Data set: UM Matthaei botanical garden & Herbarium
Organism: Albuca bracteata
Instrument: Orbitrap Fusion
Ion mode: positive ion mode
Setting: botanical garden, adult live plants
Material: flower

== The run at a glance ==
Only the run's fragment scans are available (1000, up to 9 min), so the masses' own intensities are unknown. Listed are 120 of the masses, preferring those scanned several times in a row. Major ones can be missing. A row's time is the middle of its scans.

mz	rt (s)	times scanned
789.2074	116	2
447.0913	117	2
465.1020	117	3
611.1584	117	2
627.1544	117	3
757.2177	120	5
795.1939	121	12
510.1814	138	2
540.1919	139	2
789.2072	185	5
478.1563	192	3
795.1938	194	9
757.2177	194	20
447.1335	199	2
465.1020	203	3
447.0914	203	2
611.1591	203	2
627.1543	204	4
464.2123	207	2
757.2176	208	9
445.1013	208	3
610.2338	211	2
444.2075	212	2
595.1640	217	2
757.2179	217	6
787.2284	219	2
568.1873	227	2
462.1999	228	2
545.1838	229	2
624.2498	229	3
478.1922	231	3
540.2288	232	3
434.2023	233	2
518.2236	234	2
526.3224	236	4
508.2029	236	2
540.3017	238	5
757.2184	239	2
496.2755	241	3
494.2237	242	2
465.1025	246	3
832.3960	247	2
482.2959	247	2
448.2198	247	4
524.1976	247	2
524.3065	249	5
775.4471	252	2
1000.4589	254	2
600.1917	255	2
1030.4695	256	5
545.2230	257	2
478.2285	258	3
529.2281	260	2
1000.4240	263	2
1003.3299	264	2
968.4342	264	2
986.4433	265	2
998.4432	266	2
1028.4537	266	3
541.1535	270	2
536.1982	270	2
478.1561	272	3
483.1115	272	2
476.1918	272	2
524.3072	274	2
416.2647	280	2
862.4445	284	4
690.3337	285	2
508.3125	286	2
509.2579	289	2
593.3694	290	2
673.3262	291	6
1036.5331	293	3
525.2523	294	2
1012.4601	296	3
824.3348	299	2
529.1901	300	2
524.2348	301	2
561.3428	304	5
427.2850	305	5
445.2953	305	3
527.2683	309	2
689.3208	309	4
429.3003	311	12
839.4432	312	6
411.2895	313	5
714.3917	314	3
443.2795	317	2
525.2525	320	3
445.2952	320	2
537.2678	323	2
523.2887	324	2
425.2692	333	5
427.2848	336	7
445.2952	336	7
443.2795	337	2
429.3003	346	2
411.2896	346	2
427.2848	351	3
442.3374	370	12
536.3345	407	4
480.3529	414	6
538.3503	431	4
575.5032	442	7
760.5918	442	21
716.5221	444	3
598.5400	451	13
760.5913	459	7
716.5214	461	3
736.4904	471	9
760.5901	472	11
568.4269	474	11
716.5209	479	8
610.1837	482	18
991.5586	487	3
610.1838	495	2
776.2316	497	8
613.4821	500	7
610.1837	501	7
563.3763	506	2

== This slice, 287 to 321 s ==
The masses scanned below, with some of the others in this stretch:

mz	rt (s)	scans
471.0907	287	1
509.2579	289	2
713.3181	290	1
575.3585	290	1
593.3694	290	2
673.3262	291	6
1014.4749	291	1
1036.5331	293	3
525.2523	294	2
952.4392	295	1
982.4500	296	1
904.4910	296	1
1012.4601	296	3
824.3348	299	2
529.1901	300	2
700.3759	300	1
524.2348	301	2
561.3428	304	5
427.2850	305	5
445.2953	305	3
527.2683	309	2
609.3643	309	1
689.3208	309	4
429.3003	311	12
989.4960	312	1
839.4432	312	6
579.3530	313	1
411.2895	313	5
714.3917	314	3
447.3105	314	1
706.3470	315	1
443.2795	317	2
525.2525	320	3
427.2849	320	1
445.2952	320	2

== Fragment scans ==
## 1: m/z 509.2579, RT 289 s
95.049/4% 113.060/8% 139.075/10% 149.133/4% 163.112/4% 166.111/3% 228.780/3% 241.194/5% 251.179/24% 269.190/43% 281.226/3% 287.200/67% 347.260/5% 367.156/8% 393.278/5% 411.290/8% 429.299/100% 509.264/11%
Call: Likely formula C27H40O7S ([M+H]+, ion C27H41O7S+). Estimated probability 0.72.
Possible structures for C27H40O7S [M+H]+ (probability): C=C1CCC2(OC1)OC1CC3C4CC=C5CC(O)CC(OS(=O)(=O)O)C5(C)C4CCC3(C)C1C2C (in silico) 9% | C=C1CCC2(OC1)OC1CC3C4CC=C5CC(OS(=O)(=O)O)CC(O)C5(C)C4CCC3(C)C1C2C (in silico) 4% | something else 87%
Peaks: 429.299 = C27H41O4+ loss of SO3 | 411.290 = C27H39O3+ loss of H2O4S | 347.260 = C22H35O3+ loss of C5H6O4S | 287.200 = C19H27O2+ | 269.190 = C19H25O+ | 251.179 = C19H23+ | 241.194 = C18H25+ | 139.075 = C8H11O2+ | 113.060 = C6H9O2+ | 95.049 = C6H7O+

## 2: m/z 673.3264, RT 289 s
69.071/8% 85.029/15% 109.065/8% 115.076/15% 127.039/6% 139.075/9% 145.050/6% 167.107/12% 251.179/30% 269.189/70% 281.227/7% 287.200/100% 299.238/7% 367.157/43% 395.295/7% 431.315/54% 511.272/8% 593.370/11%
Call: Likely formula C33H52O12S ([M+H]+, ion C33H53O12S+). Estimated probability 0.84.
Peaks: 593.370 = C33H53O9+ loss of SO3 | 511.272 = C27H43O7S+ loss of C6H10O5 | 431.315 = C27H43O4+ | 395.295 = C27H39O2+ | 367.157 = C19H27O5S+ | 299.238 = C21H31O+ | 287.200 = C19H27O2+ | 281.227 = C21H29+ | 269.189 = C19H25O+ | 251.179 = C19H23+ | 167.107 = C10H15O2+ | 145.050 = C6H9O4+ | 139.075 = C8H11O2+ | 127.039 = C6H7O3+ | 115.076 = C6H11O2+ | 109.065 = C7H9O+ | 85.029 = C4H5O2+ | 69.071 = C5H9+

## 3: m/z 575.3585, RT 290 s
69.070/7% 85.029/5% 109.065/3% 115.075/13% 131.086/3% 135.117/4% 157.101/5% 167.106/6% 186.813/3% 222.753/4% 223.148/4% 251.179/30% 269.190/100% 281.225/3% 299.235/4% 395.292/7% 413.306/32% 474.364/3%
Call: Composition C33H51O8+; not identified further. Estimated probability 0.99. Likely class: Steroids and steroid derivatives.
Peaks: 413.306 = C27H41O3+ loss of C6H10O5 | 269.190 = C19H25O+ | 251.179 = C19H23+ | 167.106 = C10H15O2+ | 157.101 = C12H13+ | 135.117 = C10H15+ | 115.075 = C6H11O2+ | 85.029 = C4H5O2+ | 69.070 = C5H9+

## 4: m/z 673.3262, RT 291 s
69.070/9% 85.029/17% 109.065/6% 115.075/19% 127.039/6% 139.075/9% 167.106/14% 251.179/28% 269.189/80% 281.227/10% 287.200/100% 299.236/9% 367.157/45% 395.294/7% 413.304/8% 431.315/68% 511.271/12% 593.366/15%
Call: Likely formula C33H52O12S ([M+H]+, ion C33H53O12S+). Estimated probability 0.84.
Peaks: 593.366 = C33H53O9+ loss of SO3 | 511.271 = C27H43O7S+ loss of C6H10O5 | 431.315 = C27H43O4+ | 413.304 = C27H41O3+ | 395.294 = C27H39O2+ | 367.157 = C19H27O5S+ | 299.236 = C21H31O+ | 287.200 = C19H27O2+ | 281.227 = C21H29+ | 269.189 = C19H25O+ | 251.179 = C19H23+ | 167.106 = C10H15O2+ | 139.075 = C8H11O2+ | 127.039 = C6H7O3+ | 115.075 = C6H11O2+ | 109.065 = C7H9O+ | 85.029 = C4H5O2+ | 69.070 = C5H9+

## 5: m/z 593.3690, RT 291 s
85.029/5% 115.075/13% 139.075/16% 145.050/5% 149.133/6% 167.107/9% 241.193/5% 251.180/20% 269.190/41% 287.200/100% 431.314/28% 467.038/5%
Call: Likely formula C33H52O9 ([M+H]+, ion C33H53O9+). Estimated probability 0.74. Likely class: Steroids and steroid derivatives.
Peaks: 431.314 = C27H43O4+ loss of C6H10O5 | 287.200 = C19H27O2+ | 269.190 = C19H25O+ | 251.180 = C19H23+ | 167.107 = C10H15O2+ | 149.133 = C11H17+ | 145.050 = C6H9O4+ | 139.075 = C8H11O2+ | 115.075 = C6H11O2+ | 85.029 = C4H5O2+

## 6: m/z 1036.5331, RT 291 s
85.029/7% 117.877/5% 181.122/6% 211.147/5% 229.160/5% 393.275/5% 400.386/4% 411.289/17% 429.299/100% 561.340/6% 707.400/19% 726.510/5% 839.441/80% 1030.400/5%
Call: Tentatively C=C(CCC1(O)OC2CC3C4CC=C5CC(O)CC(OC6OCC(O)C(OC7OCC(O)C(O)C7O)C6OC6OC(C)C(O)C(O)C6O)C5(C)C4CCC3(C)C2C1C)COC1OC(CO)C(O)C(O)C1O or a related isomer (C49H78O22, [M+NH4]+). Estimated probability 0.51. Likely class: Steroids and steroid derivatives.
Peaks: 839.441 = C43H67O16+ loss of C6H15NO6 | 726.510 = C47H68NO5+ | 707.400 = C38H59O12+ | 429.299 = C27H41O4+ | 411.289 = C27H39O3+ | 181.122 = C11H17O2+ | 85.029 = C4H5O2+

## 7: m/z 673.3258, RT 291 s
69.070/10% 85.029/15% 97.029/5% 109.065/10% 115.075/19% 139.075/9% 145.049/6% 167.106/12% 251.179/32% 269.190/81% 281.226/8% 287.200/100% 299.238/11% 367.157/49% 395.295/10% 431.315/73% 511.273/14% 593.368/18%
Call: Likely formula C33H52O12S ([M+H]+, ion C33H53O12S+). Estimated probability 0.84.
Peaks: 593.368 = C33H53O9+ loss of SO3 | 511.273 = C27H43O7S+ loss of C6H10O5 | 431.315 = C27H43O4+ | 395.295 = C27H39O2+ | 367.157 = C19H27O5S+ | 299.238 = C21H31O+ | 287.200 = C19H27O2+ | 281.226 = C21H29+ | 269.190 = C19H25O+ | 251.179 = C19H23+ | 167.106 = C10H15O2+ | 145.049 = C6H9O4+ | 139.075 = C8H11O2+ | 115.075 = C6H11O2+ | 109.065 = C7H9O+ | 97.029 = C5H5O2+ | 85.029 = C4H5O2+ | 69.070 = C5H9+

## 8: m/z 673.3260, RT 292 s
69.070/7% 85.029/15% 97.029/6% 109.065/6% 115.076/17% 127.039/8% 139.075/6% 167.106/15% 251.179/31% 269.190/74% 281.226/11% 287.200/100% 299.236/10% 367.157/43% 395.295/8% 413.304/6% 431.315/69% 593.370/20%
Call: Likely formula C33H52O12S ([M+H]+, ion C33H53O12S+). Estimated probability 0.84.
Peaks: 593.370 = C33H53O9+ loss of SO3 | 431.315 = C27H43O4+ | 413.304 = C27H41O3+ | 395.295 = C27H39O2+ | 367.157 = C19H27O5S+ | 299.236 = C21H31O+ | 287.200 = C19H27O2+ | 281.226 = C21H29+ | 269.190 = C19H25O+ | 251.179 = C19H23+ | 167.106 = C10H15O2+ | 139.075 = C8H11O2+ | 127.039 = C6H7O3+ | 115.076 = C6H11O2+ | 109.065 = C7H9O+ | 97.029 = C5H5O2+ | 85.029 = C4H5O2+ | 69.070 = C5H9+

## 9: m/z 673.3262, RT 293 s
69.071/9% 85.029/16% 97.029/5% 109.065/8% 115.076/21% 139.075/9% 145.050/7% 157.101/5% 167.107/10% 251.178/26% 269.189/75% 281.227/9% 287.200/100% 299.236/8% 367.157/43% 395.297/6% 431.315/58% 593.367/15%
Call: Likely formula C33H52O12S ([M+H]+, ion C33H53O12S+). Estimated probability 0.84.
Peaks: 593.367 = C33H53O9+ loss of SO3 | 431.315 = C27H43O4+ | 367.157 = C19H27O5S+ | 299.236 = C21H31O+ | 287.200 = C19H27O2+ | 281.227 = C21H29+ | 269.189 = C19H25O+ | 167.107 = C10H15O2+ | 157.101 = C12H13+ | 145.050 = C6H9O4+ | 139.075 = C8H11O2+ | 115.076 = C6H11O2+ | 109.065 = C7H9O+ | 97.029 = C5H5O2+ | 85.029 = C4H5O2+ | 69.071 = C5H9+

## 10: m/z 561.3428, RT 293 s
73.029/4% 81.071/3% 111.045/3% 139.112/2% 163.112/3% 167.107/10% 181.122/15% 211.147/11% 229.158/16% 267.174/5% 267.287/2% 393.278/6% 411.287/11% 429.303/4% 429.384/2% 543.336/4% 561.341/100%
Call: Composition C32H49O8+; not identified further. Estimated probability 1.00.
Peaks: 561.341 = precursor | 393.278 = C27H37O2+ loss of C5H12O6 | 267.174 = C19H23O+ | 229.158 = C16H21O+ | 211.147 = C16H19+ | 181.122 = C11H17O2+ | 167.107 = C10H15O2+ | 163.112 = C11H15O+ | 139.112 = C9H15O+ | 81.071 = C6H9+ | 73.029 = C3H5O2+

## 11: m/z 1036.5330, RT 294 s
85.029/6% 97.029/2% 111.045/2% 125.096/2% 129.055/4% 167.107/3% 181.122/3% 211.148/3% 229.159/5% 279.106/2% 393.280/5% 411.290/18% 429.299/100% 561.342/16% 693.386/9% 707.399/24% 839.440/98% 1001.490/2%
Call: Tentatively C=C(CCC1(O)OC2CC3C4CC=C5CC(O)CC(OC6OCC(O)C(OC7OCC(O)C(O)C7O)C6OC6OC(C)C(O)C(O)C6O)C5(C)C4CCC3(C)C2C1C)COC1OC(CO)C(O)C(O)C1O or a related isomer (C49H78O22, [M+NH4]+). Estimated probability 0.51. Likely class: Steroids and steroid derivatives.
Peaks: 839.440 = C43H67O16+ loss of C6H15NO6 | 707.399 = C38H59O12+ | 693.386 = C37H57O12+ | 429.299 = C27H41O4+ | 411.290 = C27H39O3+ | 393.280 = C27H37O2+ | 229.159 = C16H21O+ | 85.029 = C4H5O2+

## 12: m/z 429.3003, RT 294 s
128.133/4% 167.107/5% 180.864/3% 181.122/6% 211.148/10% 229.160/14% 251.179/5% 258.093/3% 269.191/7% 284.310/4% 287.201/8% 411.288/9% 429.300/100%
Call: Composition C27H41O4+; not identified further. Estimated probability 0.94.
Peaks: 429.300 = precursor | 411.288 = C27H39O3+ loss of H2O | 287.201 = C19H27O2+ loss of C8H14O2 | 269.191 = C19H25O+ loss of C8H16O3 | 251.179 = C19H23+ loss of C8H18O4 | 229.160 = C16H21O+ | 211.148 = C16H19+ | 181.122 = C11H17O2+ | 167.107 = C10H15O2+

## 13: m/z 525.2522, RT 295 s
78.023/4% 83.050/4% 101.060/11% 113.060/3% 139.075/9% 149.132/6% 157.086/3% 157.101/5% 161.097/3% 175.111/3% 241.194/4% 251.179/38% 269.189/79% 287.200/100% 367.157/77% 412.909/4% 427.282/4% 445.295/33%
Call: Mass differences fit SO3 to 445.295. Tentative formulas, best first: C27H41O8S+, score 0.64. The first would be C27H40O8S as [M+H]+. Under C27H41O8S+: fragment formulas: 445.295 C27H41O5+, 367.157 C19H27O5S+, 287.200 C19H27O2+, 269.189 C19H25O+, 251.179 C19H23+, 241.194 C18H25+, 157.101 C12H13+, 149.132 C11H17+, 139.075 C8H11O2+, 101.060 C5H9O2+, 83.050 C5H7O+.

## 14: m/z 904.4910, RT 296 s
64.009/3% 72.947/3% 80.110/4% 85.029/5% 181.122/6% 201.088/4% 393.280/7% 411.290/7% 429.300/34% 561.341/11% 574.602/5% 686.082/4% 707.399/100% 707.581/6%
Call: Likely formula C44H70O18 ([M+NH4]+, ion C44H74NO18+). Estimated probability 0.97. Likely class: Steroids and steroid derivatives.
Peaks: 707.399 = C38H59O12+ loss of C6H15NO6 | 561.341 = C32H49O8+ | 429.300 = C27H41O4+ | 411.290 = C27H39O3+ | 393.280 = C27H37O2+ | 181.122 = C11H17O2+ | 85.029 = C4H5O2+

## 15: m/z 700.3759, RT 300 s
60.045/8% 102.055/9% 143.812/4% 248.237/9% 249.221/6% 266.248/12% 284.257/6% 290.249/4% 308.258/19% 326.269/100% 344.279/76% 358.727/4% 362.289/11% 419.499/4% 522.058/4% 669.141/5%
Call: Tentative formulas, best first: C31H58NO16+, score 0.62. Under C31H58NO16+: assigned product ions: 362.289 C19H40NO5+, 344.279 C19H38NO4+, 326.269 C19H36NO3+, 308.258 C19H34NO2+, 290.249 C19H32NO+, 266.248 C17H32NO+, 249.221 C17H29O+, 248.237 C17H30N+.

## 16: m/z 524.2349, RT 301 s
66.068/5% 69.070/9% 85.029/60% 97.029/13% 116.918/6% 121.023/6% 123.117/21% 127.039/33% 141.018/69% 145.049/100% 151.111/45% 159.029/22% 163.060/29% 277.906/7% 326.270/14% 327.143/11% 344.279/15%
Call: Likely formula C22H34O13 ([M+NH4]+, ion C22H38NO13+). A better scan would help confirm this. Estimated probability 0.89.
Peaks: 327.143 = C16H23O7+ loss of C6H15NO6 | 163.060 = C6H11O5+ | 159.029 = C6H7O5+ | 151.111 = C10H15O+ | 145.049 = C6H9O4+ | 141.018 = C6H5O4+ | 127.039 = C6H7O3+ | 123.117 = C9H15+ | 97.029 = C5H5O2+ | 85.029 = C4H5O2+ | 69.070 = C5H9+

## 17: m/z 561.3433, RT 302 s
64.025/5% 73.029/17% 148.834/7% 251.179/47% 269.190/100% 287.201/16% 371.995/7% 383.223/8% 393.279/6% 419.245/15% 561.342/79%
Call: Likely formula C32H48O8 ([M+H]+, ion C32H49O8+). Estimated probability 0.97. Likely class: Steroids and steroid derivatives.
Possible structures for C32H48O8 [M+H]+ (probability): C=C1CCC2(OC1)OC1CC3C4CC=C5CC(O)CC(OC6OCC(O)C(O)C6O)C5(C)C4CCC3(C)C1C2C 13% | C=C1CCC2(OC1)OC1CC3C4CC=C5CC(OC6OCC(O)C(O)C6O)CC(O)C5(C)C4CCC3(C)C1C2C 12% | something else 75%
Peaks: 561.342 = precursor | 419.245 = C24H35O6+ loss of C8H14O2 | 393.279 = C27H37O2+ loss of C5H12O6 | 383.223 = C24H31O4+ loss of C8H18O4 | 287.201 = C19H27O2+ | 269.190 = C19H25O+ | 251.179 = C19H23+ | 73.029 = C3H5O2+

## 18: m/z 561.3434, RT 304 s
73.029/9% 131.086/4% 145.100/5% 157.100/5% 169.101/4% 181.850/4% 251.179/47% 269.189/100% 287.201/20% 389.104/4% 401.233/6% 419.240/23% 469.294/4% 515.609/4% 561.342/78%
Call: Likely formula C32H48O8 ([M+H]+, ion C32H49O8+). Estimated probability 0.97. Likely class: Steroids and steroid derivatives.
Possible structures for C32H48O8 [M+H]+ (probability): C=C1CCC2(OC1)OC1CC3C4CC=C5CC(O)CC(OC6OCC(O)C(O)C6O)C5(C)C4CCC3(C)C1C2C 13% | C=C1CCC2(OC1)OC1CC3C4CC=C5CC(OC6OCC(O)C(O)C6O)CC(O)C5(C)C4CCC3(C)C1C2C 12% | something else 75%
Peaks: 561.342 = precursor | 469.294 = C29H41O5+ loss of C3H8O3 | 401.233 = C24H33O5+ loss of C8H16O3 | 287.201 = C19H27O2+ | 269.189 = C19H25O+ | 251.179 = C19H23+ | 169.101 = C13H13+ | 145.100 = C11H13+ | 131.086 = C10H11+ | 73.029 = C3H5O2+

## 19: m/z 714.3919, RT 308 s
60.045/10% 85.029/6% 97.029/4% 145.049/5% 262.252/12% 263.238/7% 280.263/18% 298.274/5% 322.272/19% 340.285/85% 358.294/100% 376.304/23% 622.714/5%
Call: Best ion formula, uncertain: C32H60NO16+. A better scan would help confirm this. Estimated probability 0.75.
Peaks: 376.304 = C20H42NO5+ | 358.294 = C20H40NO4+ | 340.285 = C20H38NO3+ | 298.274 = C18H36NO2+ | 280.263 = C18H34NO+ | 263.238 = C18H31O+ | 262.252 = C18H32N+ | 145.049 = C6H9O4+ | 97.029 = C5H5O2+ | 85.029 = C4H5O2+

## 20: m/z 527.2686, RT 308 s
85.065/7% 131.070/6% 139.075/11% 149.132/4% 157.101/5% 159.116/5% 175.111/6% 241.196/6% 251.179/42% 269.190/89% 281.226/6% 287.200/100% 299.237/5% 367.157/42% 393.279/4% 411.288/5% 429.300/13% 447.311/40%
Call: Mass differences fit SO3 to 447.311. Fragments with one fitting formula: 159.116 C12H15+, 131.070 C6H11O3+, 85.065 C5H9O+. Tentative formulas, best first: C27H45O6P2+, score 0.32.

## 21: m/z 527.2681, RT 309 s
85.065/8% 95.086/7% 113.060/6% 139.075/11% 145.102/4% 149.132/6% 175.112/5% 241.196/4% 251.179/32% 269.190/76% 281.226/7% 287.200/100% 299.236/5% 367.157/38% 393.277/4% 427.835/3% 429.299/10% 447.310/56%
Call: Mass differences fit SO3 to 447.310. Fragments with one fitting formula: 149.132 C11H17+, 95.086 C7H11+, 85.065 C5H9O+. Tentative formulas, best first: C27H43O8S+, score 0.13.

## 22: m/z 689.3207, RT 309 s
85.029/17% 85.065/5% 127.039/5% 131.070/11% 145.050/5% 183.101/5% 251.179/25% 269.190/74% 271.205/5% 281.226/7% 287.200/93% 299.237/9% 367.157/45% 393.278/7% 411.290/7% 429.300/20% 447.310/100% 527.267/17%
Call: Likely formula C33H52O13S ([M+H]+, ion C33H53O13S+). Estimated probability 0.98. Likely class: Steroids and steroid derivatives.
Peaks: 527.267 = C27H43O8S+ loss of C6H10O5 | 429.300 = C27H41O4+ | 411.290 = C27H39O3+ | 393.278 = C27H37O2+ | 367.157 = C19H27O5S+ | 299.237 = C21H31O+ | 287.200 = C19H27O2+ | 281.226 = C21H29+ | 271.205 = C19H27O+ | 269.190 = C19H25O+ | 251.179 = C19H23+ | 183.101 = C10H15O3+ | 145.050 = C6H9O4+ | 131.070 = C6H11O3+ | 127.039 = C6H7O3+ | 85.065 = C5H9O+ | 85.029 = C4H5O2+

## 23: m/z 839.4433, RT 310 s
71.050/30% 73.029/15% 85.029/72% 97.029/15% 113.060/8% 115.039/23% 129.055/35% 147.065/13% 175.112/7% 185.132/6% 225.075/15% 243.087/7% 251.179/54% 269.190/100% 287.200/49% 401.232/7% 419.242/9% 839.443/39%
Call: Likely formula C43H66O16 ([M+H]+, ion C43H67O16+). Estimated probability 0.80. Likely class: Steroids and steroid derivatives.
Peaks: 839.443 = precursor | 419.242 = C24H35O6+ | 401.232 = C24H33O5+ | 287.200 = C19H27O2+ | 269.190 = C19H25O+ | 251.179 = C19H23+ | 243.087 = C11H15O6+ | 225.075 = C11H13O5+ | 185.132 = C14H17+ | 175.112 = C12H15O+ | 147.065 = C6H11O4+ | 129.055 = C6H9O3+ | 115.039 = C5H7O3+ | 113.060 = C6H9O2+ | 97.029 = C5H5O2+ | 85.029 = C4H5O2+ | 73.029 = C3H5O2+ | 71.050 = C4H7O+

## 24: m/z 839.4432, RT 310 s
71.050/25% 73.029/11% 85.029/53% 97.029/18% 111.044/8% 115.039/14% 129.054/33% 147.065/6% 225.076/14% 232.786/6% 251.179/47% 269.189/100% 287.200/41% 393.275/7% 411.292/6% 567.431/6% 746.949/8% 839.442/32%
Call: Likely formula C43H66O16 ([M+H]+, ion C43H67O16+). Estimated probability 0.80. Likely class: Steroids and steroid derivatives.
Peaks: 839.442 = precursor | 287.200 = C19H27O2+ | 269.189 = C19H25O+ | 251.179 = C19H23+ | 225.076 = C11H13O5+ | 147.065 = C6H11O4+ | 129.054 = C6H9O3+ | 115.039 = C5H7O3+ | 111.044 = C6H7O2+ | 97.029 = C5H5O2+ | 85.029 = C4H5O2+ | 73.029 = C3H5O2+ | 71.050 = C4H7O+

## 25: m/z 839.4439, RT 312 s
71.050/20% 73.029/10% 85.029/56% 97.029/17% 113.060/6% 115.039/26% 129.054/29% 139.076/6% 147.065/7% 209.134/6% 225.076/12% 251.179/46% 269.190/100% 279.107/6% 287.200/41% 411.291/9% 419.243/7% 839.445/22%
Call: Tentatively C=C1CCC2(OC1)OC1CC3C4CC=C5CC(O)CC(OC6OCC(O)C(OC7OCC(O)C(O)C7O)C6OC6OC(C)C(O)C(O)C6O)C5(C)C4CCC3(C)C1C2C or a related isomer (C43H66O16, [M+H]+). Estimated probability 0.50. Likely class: Steroids and steroid derivatives.
Peaks: 839.445 = precursor | 419.243 = C24H35O6+ | 411.291 = C27H39O3+ | 287.200 = C19H27O2+ | 279.107 = C11H19O8+ | 269.190 = C19H25O+ | 251.179 = C19H23+ | 225.076 = C11H13O5+ | 209.134 = C16H17+ | 147.065 = C6H11O4+ | 139.076 = C8H11O2+ | 129.054 = C6H9O3+ | 115.039 = C5H7O3+ | 113.060 = C6H9O2+ | 97.029 = C5H5O2+ | 85.029 = C4H5O2+ | 73.029 = C3H5O2+ | 71.050 = C4H7O+

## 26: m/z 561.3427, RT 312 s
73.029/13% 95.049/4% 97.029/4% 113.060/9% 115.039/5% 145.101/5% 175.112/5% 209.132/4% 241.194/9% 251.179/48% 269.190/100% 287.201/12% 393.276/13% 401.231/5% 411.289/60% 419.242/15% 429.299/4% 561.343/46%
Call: Composition C32H49O8+; not identified further. Estimated probability 1.00. Likely class: Steroids and steroid derivatives.
Peaks: 561.343 = precursor | 429.299 = C27H41O4+ loss of C5H8O4 | 419.242 = C24H35O6+ loss of C8H14O2 | 411.289 = C27H39O3+ loss of C5H10O5 | 401.231 = C24H33O5+ loss of C8H16O3 | 287.201 = C19H27O2+ | 269.190 = C19H25O+ | 251.179 = C19H23+ | 241.194 = C18H25+ | 209.132 = C16H17+ | 175.112 = C12H15O+ | 145.101 = C11H13+ | 115.039 = C5H7O3+ | 113.060 = C6H9O2+ | 97.029 = C5H5O2+ | 95.049 = C6H7O+ | 73.029 = C3H5O2+

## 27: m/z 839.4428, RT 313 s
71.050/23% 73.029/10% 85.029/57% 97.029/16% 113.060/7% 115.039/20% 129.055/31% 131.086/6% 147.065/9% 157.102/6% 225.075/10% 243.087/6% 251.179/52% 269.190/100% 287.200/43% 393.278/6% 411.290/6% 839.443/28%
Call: Likely formula C43H66O16 ([M+H]+, ion C43H67O16+). Estimated probability 0.81. Likely class: Steroids and steroid derivatives.
Peaks: 839.443 = precursor | 411.290 = C27H39O3+ | 393.278 = C27H37O2+ | 287.200 = C19H27O2+ | 269.190 = C19H25O+ | 251.179 = C19H23+ | 243.087 = C11H15O6+ | 225.075 = C11H13O5+ | 157.102 = C12H13+ | 147.065 = C6H11O4+ | 131.086 = C10H11+ | 129.055 = C6H9O3+ | 115.039 = C5H7O3+ | 113.060 = C6H9O2+ | 97.029 = C5H5O2+ | 85.029 = C4H5O2+ | 73.029 = C3H5O2+ | 71.050 = C4H7O+

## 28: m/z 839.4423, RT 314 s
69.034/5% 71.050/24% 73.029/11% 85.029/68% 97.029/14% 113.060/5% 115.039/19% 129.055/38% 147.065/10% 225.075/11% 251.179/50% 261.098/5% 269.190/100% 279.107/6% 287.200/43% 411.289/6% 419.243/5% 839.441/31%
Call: Composition C43H67O16+; not identified further. Estimated probability 0.98. Likely class: Steroids and steroid derivatives.
Peaks: 839.441 = precursor | 419.243 = C24H35O6+ | 411.289 = C27H39O3+ | 287.200 = C19H27O2+ | 279.107 = C11H19O8+ | 269.190 = C19H25O+ | 261.098 = C11H17O7+ | 251.179 = C19H23+ | 147.065 = C6H11O4+ | 129.055 = C6H9O3+ | 115.039 = C5H7O3+ | 113.060 = C6H9O2+ | 97.029 = C5H5O2+ | 85.029 = C4H5O2+ | 73.029 = C3H5O2+ | 71.050 = C4H7O+ | 69.034 = C4H5O+

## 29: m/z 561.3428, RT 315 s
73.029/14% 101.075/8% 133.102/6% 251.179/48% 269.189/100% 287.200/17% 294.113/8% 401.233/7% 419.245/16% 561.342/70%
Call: Likely formula C32H48O8 ([M+H]+, ion C32H49O8+). Estimated probability 0.98. Likely class: Steroids and steroid derivatives.
Possible structures for C32H48O8 [M+H]+ (probability): C=C1CCC2(OC1)OC1CC3C4CC=C5CC(O)CC(OC6OCC(O)C(O)C6O)C5(C)C4CCC3(C)C1C2C 13% | C=C1CCC2(OC1)OC1CC3C4CC=C5CC(OC6OCC(O)C(O)C6O)CC(O)C5(C)C4CCC3(C)C1C2C 12% | something else 75%
Peaks: 561.342 = precursor | 419.245 = C24H35O6+ loss of C8H14O2 | 401.233 = C24H33O5+ loss of C8H16O3 | 287.200 = C19H27O2+ | 269.189 = C19H25O+ | 251.179 = C19H23+ | 133.102 = C10H13+ | 73.029 = C3H5O2+

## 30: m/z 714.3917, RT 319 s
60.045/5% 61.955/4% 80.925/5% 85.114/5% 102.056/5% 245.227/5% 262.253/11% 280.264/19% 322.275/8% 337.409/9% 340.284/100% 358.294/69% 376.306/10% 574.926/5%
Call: Tentative formulas, best first: C32H60NO16+, score 0.54. Under C32H60NO16+: assigned product ions: 376.306 C20H42NO5+, 358.294 C20H40NO4+, 340.284 C20H38NO3+, 322.275 C20H36NO2+, 280.264 C18H34NO+, 262.253 C18H32N+, 245.227 C18H29+.

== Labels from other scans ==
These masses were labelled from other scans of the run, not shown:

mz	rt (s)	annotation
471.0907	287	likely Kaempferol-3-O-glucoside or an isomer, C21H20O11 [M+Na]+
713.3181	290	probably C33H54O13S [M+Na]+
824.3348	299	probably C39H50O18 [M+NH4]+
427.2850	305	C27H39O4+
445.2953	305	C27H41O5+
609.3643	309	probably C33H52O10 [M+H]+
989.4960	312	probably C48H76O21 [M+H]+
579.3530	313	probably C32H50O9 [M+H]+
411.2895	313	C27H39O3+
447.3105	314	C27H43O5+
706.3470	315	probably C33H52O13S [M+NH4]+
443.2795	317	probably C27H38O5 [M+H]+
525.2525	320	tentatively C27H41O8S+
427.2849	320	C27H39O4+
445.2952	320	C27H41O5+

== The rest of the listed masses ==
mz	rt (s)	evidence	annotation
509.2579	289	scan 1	probably C27H40O7S [M+H]+
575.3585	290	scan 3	C33H51O8+
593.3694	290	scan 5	probably C33H52O9 [M+H]+
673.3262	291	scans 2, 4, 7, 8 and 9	probably C33H52O12S [M+H]+
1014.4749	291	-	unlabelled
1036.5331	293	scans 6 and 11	tentatively C=C(CCC1(O)OC2CC3C4CC=C5CC(O)CC(OC6OCC(O)C(OC7OCC(O)C(O)C7O)C6OC6OC(C)C(O)C(O)C6O)C5(C)C4CCC3(C)C2C1C)COC1OC(CO)C(O)C(O)C1O or an isomer, C49H78O22 [M+NH4]+
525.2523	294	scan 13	unlabelled
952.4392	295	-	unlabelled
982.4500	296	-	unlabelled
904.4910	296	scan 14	probably C44H70O18 [M+NH4]+
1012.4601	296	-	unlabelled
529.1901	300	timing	probably [M+Na]+ of the molecule that gives 524.2348 (C22H34O13)
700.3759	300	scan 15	unlabelled
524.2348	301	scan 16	probably C22H34O13 [M+NH4]+
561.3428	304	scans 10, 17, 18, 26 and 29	probably C32H48O8 [M+H]+
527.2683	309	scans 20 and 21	unlabelled
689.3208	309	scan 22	probably C33H52O13S [M+H]+
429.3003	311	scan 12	C27H41O4+
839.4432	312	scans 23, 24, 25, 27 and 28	tentatively C=C1CCC2(OC1)OC1CC3C4CC=C5CC(O)CC(OC6OCC(O)C(OC7OCC(O)C(O)C7O)C6OC6OC(C)C(O)C(O)C6O)C5(C)C4CCC3(C)C1C2C or an isomer, C43H66O16 [M+H]+
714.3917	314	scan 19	tentatively C32H60NO16+

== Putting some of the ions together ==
- At 301 s, 2 masses probably come from one molecule, C22H34O13: 524.2348 [M+NH4]+ and 529.1901 [M+Na]+.